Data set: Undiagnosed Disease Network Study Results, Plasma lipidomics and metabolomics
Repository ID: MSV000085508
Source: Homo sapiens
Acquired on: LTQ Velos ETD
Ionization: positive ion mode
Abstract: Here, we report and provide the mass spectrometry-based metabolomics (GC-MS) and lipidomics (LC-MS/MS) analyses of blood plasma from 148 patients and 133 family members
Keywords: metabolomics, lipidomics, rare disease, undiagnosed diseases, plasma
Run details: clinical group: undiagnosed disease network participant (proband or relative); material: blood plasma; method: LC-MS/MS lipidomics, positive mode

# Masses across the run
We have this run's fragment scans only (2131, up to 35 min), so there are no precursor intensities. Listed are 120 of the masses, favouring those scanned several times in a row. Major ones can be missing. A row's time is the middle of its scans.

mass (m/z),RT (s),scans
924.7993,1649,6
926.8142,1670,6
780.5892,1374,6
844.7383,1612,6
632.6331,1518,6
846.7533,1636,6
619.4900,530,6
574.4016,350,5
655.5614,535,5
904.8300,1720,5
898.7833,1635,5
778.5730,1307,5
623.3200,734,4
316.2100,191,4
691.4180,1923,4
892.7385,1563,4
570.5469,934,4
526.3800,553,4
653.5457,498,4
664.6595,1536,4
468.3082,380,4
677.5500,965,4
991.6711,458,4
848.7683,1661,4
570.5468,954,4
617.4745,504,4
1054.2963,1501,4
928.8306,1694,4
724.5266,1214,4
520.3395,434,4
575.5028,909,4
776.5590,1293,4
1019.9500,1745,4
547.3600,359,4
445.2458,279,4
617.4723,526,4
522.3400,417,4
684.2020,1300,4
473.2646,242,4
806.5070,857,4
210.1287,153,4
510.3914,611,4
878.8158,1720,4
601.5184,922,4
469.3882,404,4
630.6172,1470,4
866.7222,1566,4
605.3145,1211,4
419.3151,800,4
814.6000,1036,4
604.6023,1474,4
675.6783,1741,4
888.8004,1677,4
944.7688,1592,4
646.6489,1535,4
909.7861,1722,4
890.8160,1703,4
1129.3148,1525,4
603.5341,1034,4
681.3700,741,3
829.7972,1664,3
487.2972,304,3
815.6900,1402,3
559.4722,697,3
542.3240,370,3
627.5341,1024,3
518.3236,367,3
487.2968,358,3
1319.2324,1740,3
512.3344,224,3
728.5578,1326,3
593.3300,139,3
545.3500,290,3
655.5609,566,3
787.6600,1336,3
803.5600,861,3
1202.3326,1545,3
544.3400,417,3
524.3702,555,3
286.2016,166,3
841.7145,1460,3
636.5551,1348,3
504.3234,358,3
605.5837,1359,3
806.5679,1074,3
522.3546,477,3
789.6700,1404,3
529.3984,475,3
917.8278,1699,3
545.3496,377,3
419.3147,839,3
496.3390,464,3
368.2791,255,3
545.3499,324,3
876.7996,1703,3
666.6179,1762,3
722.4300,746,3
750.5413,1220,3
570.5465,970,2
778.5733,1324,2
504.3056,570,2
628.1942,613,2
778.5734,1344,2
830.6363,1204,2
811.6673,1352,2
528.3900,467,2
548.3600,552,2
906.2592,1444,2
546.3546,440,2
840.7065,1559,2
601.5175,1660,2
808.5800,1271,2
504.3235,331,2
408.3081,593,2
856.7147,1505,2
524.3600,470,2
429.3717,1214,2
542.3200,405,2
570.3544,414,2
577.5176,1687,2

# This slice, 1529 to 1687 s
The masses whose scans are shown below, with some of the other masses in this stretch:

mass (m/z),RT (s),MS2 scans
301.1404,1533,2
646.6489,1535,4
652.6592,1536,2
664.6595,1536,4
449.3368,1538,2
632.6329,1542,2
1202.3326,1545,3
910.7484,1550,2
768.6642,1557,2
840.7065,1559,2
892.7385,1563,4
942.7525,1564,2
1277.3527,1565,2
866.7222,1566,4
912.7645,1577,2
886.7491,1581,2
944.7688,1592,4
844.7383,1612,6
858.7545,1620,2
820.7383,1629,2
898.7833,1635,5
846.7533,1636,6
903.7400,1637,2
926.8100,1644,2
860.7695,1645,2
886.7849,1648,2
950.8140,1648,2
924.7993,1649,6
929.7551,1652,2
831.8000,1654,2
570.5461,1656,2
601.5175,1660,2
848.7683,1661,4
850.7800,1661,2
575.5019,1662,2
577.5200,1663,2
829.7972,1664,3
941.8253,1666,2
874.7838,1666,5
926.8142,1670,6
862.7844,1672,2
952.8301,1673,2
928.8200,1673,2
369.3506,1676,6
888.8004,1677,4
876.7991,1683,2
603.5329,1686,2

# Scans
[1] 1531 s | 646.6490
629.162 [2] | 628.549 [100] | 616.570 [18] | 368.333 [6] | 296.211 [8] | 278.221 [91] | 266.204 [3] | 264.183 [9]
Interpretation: Composition C43H84NO2+; not identified further. A better scan would help confirm this. Some main peaks are unassigned, so the spectrum may be mixed.

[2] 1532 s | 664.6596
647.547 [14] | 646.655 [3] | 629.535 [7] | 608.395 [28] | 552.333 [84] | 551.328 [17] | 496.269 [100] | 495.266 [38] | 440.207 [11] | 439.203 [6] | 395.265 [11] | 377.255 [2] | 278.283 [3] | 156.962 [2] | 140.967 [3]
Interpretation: Tentative composition C43H86NO3+. Some main peaks are unassigned, so the spectrum may be mixed.

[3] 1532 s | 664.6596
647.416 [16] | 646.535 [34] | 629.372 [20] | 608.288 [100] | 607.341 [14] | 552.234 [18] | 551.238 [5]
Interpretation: Tentative composition C43H86NO3+. A better scan would help confirm this. Some main peaks are unassigned, so the spectrum may be mixed.

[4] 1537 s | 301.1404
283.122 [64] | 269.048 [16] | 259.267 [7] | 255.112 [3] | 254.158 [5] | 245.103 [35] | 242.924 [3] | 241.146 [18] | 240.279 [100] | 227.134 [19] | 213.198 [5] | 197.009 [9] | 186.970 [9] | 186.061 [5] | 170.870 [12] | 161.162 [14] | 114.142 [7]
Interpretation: Tentative composition C16H22NaO4+. A better scan would help confirm this. Some main peaks are unassigned, so the spectrum may be mixed.

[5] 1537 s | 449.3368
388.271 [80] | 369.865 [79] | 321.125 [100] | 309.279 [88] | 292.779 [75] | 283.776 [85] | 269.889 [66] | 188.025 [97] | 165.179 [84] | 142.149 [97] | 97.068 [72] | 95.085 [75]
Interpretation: Tentative composition C26H45N2O4+. A better scan would help confirm this.

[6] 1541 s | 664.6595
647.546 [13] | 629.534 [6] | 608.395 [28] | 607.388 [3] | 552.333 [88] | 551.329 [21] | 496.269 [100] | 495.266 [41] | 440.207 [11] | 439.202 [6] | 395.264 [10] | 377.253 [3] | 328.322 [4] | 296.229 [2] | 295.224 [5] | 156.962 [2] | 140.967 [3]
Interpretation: Tentative composition C43H86NO3+. Some main peaks are unassigned, so the spectrum may be mixed.

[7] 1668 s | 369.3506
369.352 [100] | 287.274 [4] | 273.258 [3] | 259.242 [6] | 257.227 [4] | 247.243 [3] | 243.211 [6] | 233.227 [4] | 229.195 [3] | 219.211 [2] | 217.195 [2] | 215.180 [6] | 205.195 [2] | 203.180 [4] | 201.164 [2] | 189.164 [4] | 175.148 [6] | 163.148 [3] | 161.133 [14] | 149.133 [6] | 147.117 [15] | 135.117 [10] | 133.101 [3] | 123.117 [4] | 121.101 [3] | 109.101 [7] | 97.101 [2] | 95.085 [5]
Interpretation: Composition C27H45+; not identified further. (p = 1.00). Class: Steroids and steroid derivatives.
Assigned peaks: m/z 95.085 C7H11+; m/z 97.101 C7H13+; m/z 109.101 C8H13+; m/z 121.101 C9H13+; m/z 123.117 C9H15+; m/z 133.101 C10H13+; m/z 135.117 C10H15+; m/z 147.117 C11H15+; m/z 149.133 C11H17+; m/z 161.133 C12H17+; m/z 163.148 C12H19+; m/z 175.148 C13H19+; m/z 189.164 C14H21+; m/z 201.164 C15H21+; m/z 203.180 C15H23+; m/z 205.195 C15H25+; m/z 215.180 C16H23+; m/z 217.195 C16H25+; m/z 219.211 C16H27+; m/z 229.195 C17H25+; m/z 233.227 C17H29+; m/z 243.211 C18H27+; m/z 247.243 C18H31+; m/z 257.227 C19H29+; m/z 259.242 C19H31+; m/z 273.258 C20H33+ (loss of C7H12); m/z 287.274 C21H35+ (loss of C6H10); m/z 369.352 C27H45+ (precursor)

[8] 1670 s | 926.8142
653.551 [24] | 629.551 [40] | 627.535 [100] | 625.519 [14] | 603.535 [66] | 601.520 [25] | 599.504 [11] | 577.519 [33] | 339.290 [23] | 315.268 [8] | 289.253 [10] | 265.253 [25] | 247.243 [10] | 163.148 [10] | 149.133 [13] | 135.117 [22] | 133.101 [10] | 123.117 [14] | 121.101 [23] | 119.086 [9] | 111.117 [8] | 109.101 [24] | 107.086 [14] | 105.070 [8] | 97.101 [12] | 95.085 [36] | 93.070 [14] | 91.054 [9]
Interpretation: [M+NH4]+ of TG 56:5, C59H104O6 (rule-based lipid annotation). Only the total of carbons and double bonds is known.
Assigned peaks: m/z 91.054 C7H7+; m/z 93.070 C7H9+; m/z 95.085 C7H11+; m/z 97.101 C7H13+; m/z 105.070 C8H9+; m/z 107.086 C8H11+; m/z 109.101 C8H13+; m/z 111.117 C8H15+; m/z 119.086 C9H11+; m/z 121.101 C9H13+; m/z 123.117 C9H15+; m/z 133.101 C10H13+; m/z 135.117 C10H15+; m/z 149.133 C11H17+; m/z 163.148 C12H19+; m/z 247.243 C18H31+; m/z 265.253 C18H33O+; m/z 289.253 C20H33O+; m/z 315.268 C22H35O+; m/z 339.290 C21H39O3+; m/z 577.519 C37H69O4+; m/z 599.504 C39H67O4+; m/z 601.520 C39H69O4+; m/z 603.535 C39H71O4+; m/z 625.519 C41H69O4+; m/z 627.535 C41H71O4+; m/z 629.551 C41H73O4+; m/z 653.551 C43H73O4+

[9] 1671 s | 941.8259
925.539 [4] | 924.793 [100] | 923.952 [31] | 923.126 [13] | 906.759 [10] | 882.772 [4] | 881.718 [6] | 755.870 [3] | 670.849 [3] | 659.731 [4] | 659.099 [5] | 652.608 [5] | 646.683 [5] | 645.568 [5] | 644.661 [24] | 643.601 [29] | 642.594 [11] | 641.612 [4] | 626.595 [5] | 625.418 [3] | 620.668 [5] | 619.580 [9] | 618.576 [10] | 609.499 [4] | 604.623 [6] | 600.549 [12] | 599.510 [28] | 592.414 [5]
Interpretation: Tentative composition C59H109N2O6+. This ion alone may not settle the call.

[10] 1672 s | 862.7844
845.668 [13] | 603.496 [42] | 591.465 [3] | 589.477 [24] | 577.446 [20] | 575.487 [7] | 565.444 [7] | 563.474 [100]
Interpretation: Composition C54H104NO6+; not identified further. A better scan would help confirm this. Some main peaks are unassigned, so the spectrum may be mixed.

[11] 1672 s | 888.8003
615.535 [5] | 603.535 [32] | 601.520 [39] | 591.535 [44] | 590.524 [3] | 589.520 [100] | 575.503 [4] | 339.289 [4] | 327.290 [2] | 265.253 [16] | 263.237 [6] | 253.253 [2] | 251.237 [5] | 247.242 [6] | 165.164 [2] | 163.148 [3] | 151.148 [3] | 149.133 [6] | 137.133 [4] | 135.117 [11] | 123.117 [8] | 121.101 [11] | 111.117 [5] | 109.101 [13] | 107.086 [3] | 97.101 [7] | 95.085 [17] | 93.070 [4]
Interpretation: triacylglycerol; TG 53:3; C56H102O6; [M+NH4]+.
Assigned peaks: m/z 95.085 C7H11+; m/z 97.101 C7H13+; m/z 109.101 C8H13+; m/z 111.117 C8H15+; m/z 121.101 C9H13+; m/z 123.117 C9H15+; m/z 135.117 C10H15+; m/z 137.133 C10H17+; m/z 149.133 C11H17+; m/z 247.242 C18H31+; m/z 251.237 C17H31O+; m/z 263.237 C18H31O+; m/z 265.253 C18H33O+; m/z 339.289 C21H39O3+; m/z 575.503 C37H67O4+; m/z 589.520 C38H69O4+; m/z 591.535 C38H71O4+; m/z 601.520 C39H69O4+; m/z 603.535 C39H71O4+; m/z 615.535 C40H71O4+

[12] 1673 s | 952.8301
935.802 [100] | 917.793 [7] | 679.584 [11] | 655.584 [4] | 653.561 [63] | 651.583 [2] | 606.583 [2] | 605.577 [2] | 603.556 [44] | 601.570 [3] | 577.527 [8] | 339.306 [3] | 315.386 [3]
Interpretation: Composition C61H110NO6+; not identified further. A better scan would help confirm this.

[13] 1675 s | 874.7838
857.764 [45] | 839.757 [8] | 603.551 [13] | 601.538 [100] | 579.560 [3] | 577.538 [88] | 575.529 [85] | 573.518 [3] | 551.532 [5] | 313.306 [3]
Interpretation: Tentative composition C55H104NO6+.

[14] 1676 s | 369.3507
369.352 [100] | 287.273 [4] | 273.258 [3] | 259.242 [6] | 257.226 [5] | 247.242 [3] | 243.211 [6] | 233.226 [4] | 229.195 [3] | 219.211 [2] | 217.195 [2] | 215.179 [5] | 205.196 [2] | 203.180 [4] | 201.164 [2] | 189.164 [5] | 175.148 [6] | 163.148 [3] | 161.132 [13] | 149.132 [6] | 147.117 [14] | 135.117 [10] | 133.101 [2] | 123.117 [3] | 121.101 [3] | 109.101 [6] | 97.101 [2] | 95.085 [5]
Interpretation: Composition C27H45+; not identified further. (p = 1.00). Class: Steroids and steroid derivatives.
Assigned peaks: m/z 95.085 C7H11+; m/z 97.101 C7H13+; m/z 109.101 C8H13+; m/z 121.101 C9H13+; m/z 123.117 C9H15+; m/z 133.101 C10H13+; m/z 135.117 C10H15+; m/z 147.117 C11H15+; m/z 149.132 C11H17+; m/z 161.132 C12H17+; m/z 163.148 C12H19+; m/z 175.148 C13H19+; m/z 189.164 C14H21+; m/z 201.164 C15H21+; m/z 203.180 C15H23+; m/z 205.196 C15H25+; m/z 215.179 C16H23+; m/z 217.195 C16H25+; m/z 219.211 C16H27+; m/z 229.195 C17H25+; m/z 233.226 C17H29+; m/z 243.211 C18H27+; m/z 247.242 C18H31+; m/z 257.226 C19H29+; m/z 259.242 C19H31+; m/z 273.258 C20H33+ (loss of C7H12); m/z 287.273 C21H35+ (loss of C6H10); m/z 369.352 C27H45+ (precursor)

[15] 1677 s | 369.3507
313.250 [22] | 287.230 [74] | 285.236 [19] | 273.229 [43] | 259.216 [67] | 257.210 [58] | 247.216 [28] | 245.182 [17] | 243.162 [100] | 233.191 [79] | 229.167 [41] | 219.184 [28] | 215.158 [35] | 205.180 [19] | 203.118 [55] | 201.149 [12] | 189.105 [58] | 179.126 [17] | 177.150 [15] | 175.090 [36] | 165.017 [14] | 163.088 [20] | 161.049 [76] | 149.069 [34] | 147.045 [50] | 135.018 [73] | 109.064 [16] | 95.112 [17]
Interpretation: Composition C27H45+; not identified further. A better scan would help confirm this. Some main peaks are unassigned, so the spectrum may be mixed.

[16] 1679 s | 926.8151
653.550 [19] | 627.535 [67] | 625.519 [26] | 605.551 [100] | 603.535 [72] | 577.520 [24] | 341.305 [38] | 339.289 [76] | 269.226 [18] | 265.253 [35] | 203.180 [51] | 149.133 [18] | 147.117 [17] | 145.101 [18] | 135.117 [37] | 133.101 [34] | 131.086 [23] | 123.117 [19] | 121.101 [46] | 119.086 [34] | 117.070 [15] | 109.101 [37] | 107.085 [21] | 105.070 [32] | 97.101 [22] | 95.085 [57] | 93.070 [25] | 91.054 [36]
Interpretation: Lipid: TG 56:5 (C59H104O6, [M+NH4]+).
Assigned peaks: m/z 91.054 C7H7+; m/z 93.070 C7H9+; m/z 95.085 C7H11+; m/z 97.101 C7H13+; m/z 105.070 C8H9+; m/z 107.085 C8H11+; m/z 109.101 C8H13+; m/z 117.070 C9H9+; m/z 119.086 C9H11+; m/z 121.101 C9H13+; m/z 123.117 C9H15+; m/z 131.086 C10H11+; m/z 133.101 C10H13+; m/z 135.117 C10H15+; m/z 145.101 C11H13+; m/z 147.117 C11H15+; m/z 149.133 C11H17+; m/z 203.180 C15H23+; m/z 265.253 C18H33O+; m/z 269.226 C20H29+; m/z 339.289 C21H39O3+; m/z 341.305 C21H41O3+; m/z 577.520 C37H69O4+; m/z 603.535 C39H71O4+; m/z 605.551 C39H73O4+; m/z 625.519 C41H69O4+; m/z 627.535 C41H71O4+; m/z 653.550 C43H73O4+

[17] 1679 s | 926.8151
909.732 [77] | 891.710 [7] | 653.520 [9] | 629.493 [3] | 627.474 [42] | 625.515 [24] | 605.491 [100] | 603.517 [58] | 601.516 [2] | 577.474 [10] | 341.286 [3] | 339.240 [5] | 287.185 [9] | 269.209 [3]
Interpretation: Composition C59H108NO6+; not identified further. Some main peaks are unassigned, so the spectrum may be mixed.

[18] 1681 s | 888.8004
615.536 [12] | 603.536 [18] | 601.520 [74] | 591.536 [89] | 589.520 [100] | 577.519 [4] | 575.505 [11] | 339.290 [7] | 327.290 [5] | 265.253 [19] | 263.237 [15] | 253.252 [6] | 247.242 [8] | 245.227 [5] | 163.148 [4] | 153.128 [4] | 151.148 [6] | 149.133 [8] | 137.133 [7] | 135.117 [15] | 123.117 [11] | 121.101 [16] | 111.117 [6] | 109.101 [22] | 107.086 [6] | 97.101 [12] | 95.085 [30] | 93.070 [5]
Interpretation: Level 3: TG 53:3 | C56H102O6 | [M+NH4]+.
Assigned peaks: m/z 93.070 C7H9+; m/z 95.085 C7H11+; m/z 97.101 C7H13+; m/z 107.086 C8H11+; m/z 109.101 C8H13+; m/z 111.117 C8H15+; m/z 121.101 C9H13+; m/z 123.117 C9H15+; m/z 135.117 C10H15+; m/z 137.133 C10H17+; m/z 149.133 C11H17+; m/z 151.148 C11H19+; m/z 163.148 C12H19+; m/z 245.227 C18H29+; m/z 247.242 C18H31+; m/z 253.252 C17H33O+; m/z 263.237 C18H31O+; m/z 265.253 C18H33O+; m/z 327.290 C20H39O3+; m/z 339.290 C21H39O3+; m/z 575.505 C37H67O4+; m/z 589.520 C38H69O4+; m/z 591.536 C38H71O4+; m/z 601.520 C39H69O4+; m/z 603.536 C39H71O4+; m/z 615.536 C40H71O4+

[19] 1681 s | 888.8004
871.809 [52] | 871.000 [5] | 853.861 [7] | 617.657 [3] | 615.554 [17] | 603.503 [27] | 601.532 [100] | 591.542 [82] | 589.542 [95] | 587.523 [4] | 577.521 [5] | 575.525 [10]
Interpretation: Composition C56H106NO6+; not identified further.

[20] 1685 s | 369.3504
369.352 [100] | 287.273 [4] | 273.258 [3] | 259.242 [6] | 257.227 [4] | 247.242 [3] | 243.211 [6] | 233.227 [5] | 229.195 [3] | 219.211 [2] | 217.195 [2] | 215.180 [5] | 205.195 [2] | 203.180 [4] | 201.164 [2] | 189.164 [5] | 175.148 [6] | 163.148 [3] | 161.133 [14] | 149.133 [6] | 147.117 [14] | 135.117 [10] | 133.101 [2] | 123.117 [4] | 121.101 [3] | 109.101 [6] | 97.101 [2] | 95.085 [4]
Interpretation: Composition C27H45+; not identified further. (p = 1.00). Class: Steroids and steroid derivatives.
Assigned peaks: m/z 95.085 C7H11+; m/z 97.101 C7H13+; m/z 109.101 C8H13+; m/z 121.101 C9H13+; m/z 123.117 C9H15+; m/z 133.101 C10H13+; m/z 135.117 C10H15+; m/z 147.117 C11H15+; m/z 149.133 C11H17+; m/z 161.133 C12H17+; m/z 163.148 C12H19+; m/z 175.148 C13H19+; m/z 189.164 C14H21+; m/z 201.164 C15H21+; m/z 203.180 C15H23+; m/z 205.195 C15H25+; m/z 215.180 C16H23+; m/z 217.195 C16H25+; m/z 219.211 C16H27+; m/z 229.195 C17H25+; m/z 233.227 C17H29+; m/z 243.211 C18H27+; m/z 247.242 C18H31+; m/z 257.227 C19H29+; m/z 259.242 C19H31+; m/z 273.258 C20H33+ (loss of C7H12); m/z 287.273 C21H35+ (loss of C6H10); m/z 369.352 C27H45+ (precursor)

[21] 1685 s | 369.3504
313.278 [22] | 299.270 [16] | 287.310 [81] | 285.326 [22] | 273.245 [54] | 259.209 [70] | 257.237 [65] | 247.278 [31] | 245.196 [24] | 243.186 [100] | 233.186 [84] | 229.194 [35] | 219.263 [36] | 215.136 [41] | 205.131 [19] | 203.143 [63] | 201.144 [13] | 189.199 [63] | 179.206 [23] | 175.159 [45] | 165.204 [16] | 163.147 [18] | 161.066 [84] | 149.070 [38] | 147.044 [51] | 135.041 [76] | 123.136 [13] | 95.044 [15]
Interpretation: Tentative composition C27H45+. A better scan would help confirm this. Some main peaks are unassigned, so the spectrum may be mixed.

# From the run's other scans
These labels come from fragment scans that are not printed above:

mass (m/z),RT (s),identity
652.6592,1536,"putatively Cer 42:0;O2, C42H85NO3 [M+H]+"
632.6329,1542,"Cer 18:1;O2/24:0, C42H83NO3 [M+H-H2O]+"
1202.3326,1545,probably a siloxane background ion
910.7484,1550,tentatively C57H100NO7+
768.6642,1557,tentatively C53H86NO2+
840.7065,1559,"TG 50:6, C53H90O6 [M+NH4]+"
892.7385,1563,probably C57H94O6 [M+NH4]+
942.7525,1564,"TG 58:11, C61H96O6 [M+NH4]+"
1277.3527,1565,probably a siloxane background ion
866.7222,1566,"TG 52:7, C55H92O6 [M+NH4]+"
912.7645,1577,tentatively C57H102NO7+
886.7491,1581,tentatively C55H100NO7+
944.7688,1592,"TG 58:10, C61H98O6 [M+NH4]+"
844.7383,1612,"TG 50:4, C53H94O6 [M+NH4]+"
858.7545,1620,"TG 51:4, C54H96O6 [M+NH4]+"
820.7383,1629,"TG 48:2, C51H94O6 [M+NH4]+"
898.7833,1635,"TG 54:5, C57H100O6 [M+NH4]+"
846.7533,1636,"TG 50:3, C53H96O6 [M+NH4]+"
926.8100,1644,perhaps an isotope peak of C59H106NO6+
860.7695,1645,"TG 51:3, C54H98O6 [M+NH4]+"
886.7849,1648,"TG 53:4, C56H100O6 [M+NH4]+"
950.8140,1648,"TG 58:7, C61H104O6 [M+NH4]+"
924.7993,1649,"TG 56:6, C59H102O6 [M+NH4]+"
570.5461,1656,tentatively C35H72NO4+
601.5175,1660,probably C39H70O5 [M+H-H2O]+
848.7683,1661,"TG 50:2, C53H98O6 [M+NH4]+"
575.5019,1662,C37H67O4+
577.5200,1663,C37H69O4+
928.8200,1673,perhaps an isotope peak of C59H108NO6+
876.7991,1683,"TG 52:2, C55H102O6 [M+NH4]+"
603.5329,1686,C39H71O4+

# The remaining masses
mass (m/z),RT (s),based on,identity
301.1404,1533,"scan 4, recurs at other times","tentatively C16H22NaO4+ (the spectrum may be mixed) (perhaps background, or a peak's tail)"
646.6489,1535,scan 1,probably C43H84NO2+ (the spectrum may be mixed)
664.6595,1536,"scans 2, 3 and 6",tentatively C43H86NO3+ (the spectrum may be mixed)
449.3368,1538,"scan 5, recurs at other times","tentatively C26H45N2O4+ (perhaps background, or a peak's tail)"
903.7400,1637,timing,probably [M+Na]+ of the molecule that gives 898.7833 (TG 54:5)
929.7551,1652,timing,probably [M+Na]+ of the molecule that gives 924.7993 (TG 56:6)
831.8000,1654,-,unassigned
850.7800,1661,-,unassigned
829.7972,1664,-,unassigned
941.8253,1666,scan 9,tentatively C59H109N2O6+
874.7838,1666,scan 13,tentatively C55H104NO6+
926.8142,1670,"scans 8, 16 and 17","TG 56:5, C59H104O6 [M+NH4]+"
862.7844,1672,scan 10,probably C54H104NO6+ (the spectrum may be mixed)
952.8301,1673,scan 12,probably C61H110NO6+
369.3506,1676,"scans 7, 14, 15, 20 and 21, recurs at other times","C27H45+ (perhaps background, or a peak's tail)"
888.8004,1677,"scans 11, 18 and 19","TG 53:3, C56H102O6 [M+NH4]+"

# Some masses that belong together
- At 1635 s, 2 masses probably come from one molecule, TG 54:5 (C57H100O6): 898.7833 [M+NH4]+ and 903.7400 [M+Na]+.
- At 1649 s, 2 masses probably come from one molecule, TG 56:6 (C59H102O6): 924.7993 [M+NH4]+ and 929.7551 [M+Na]+.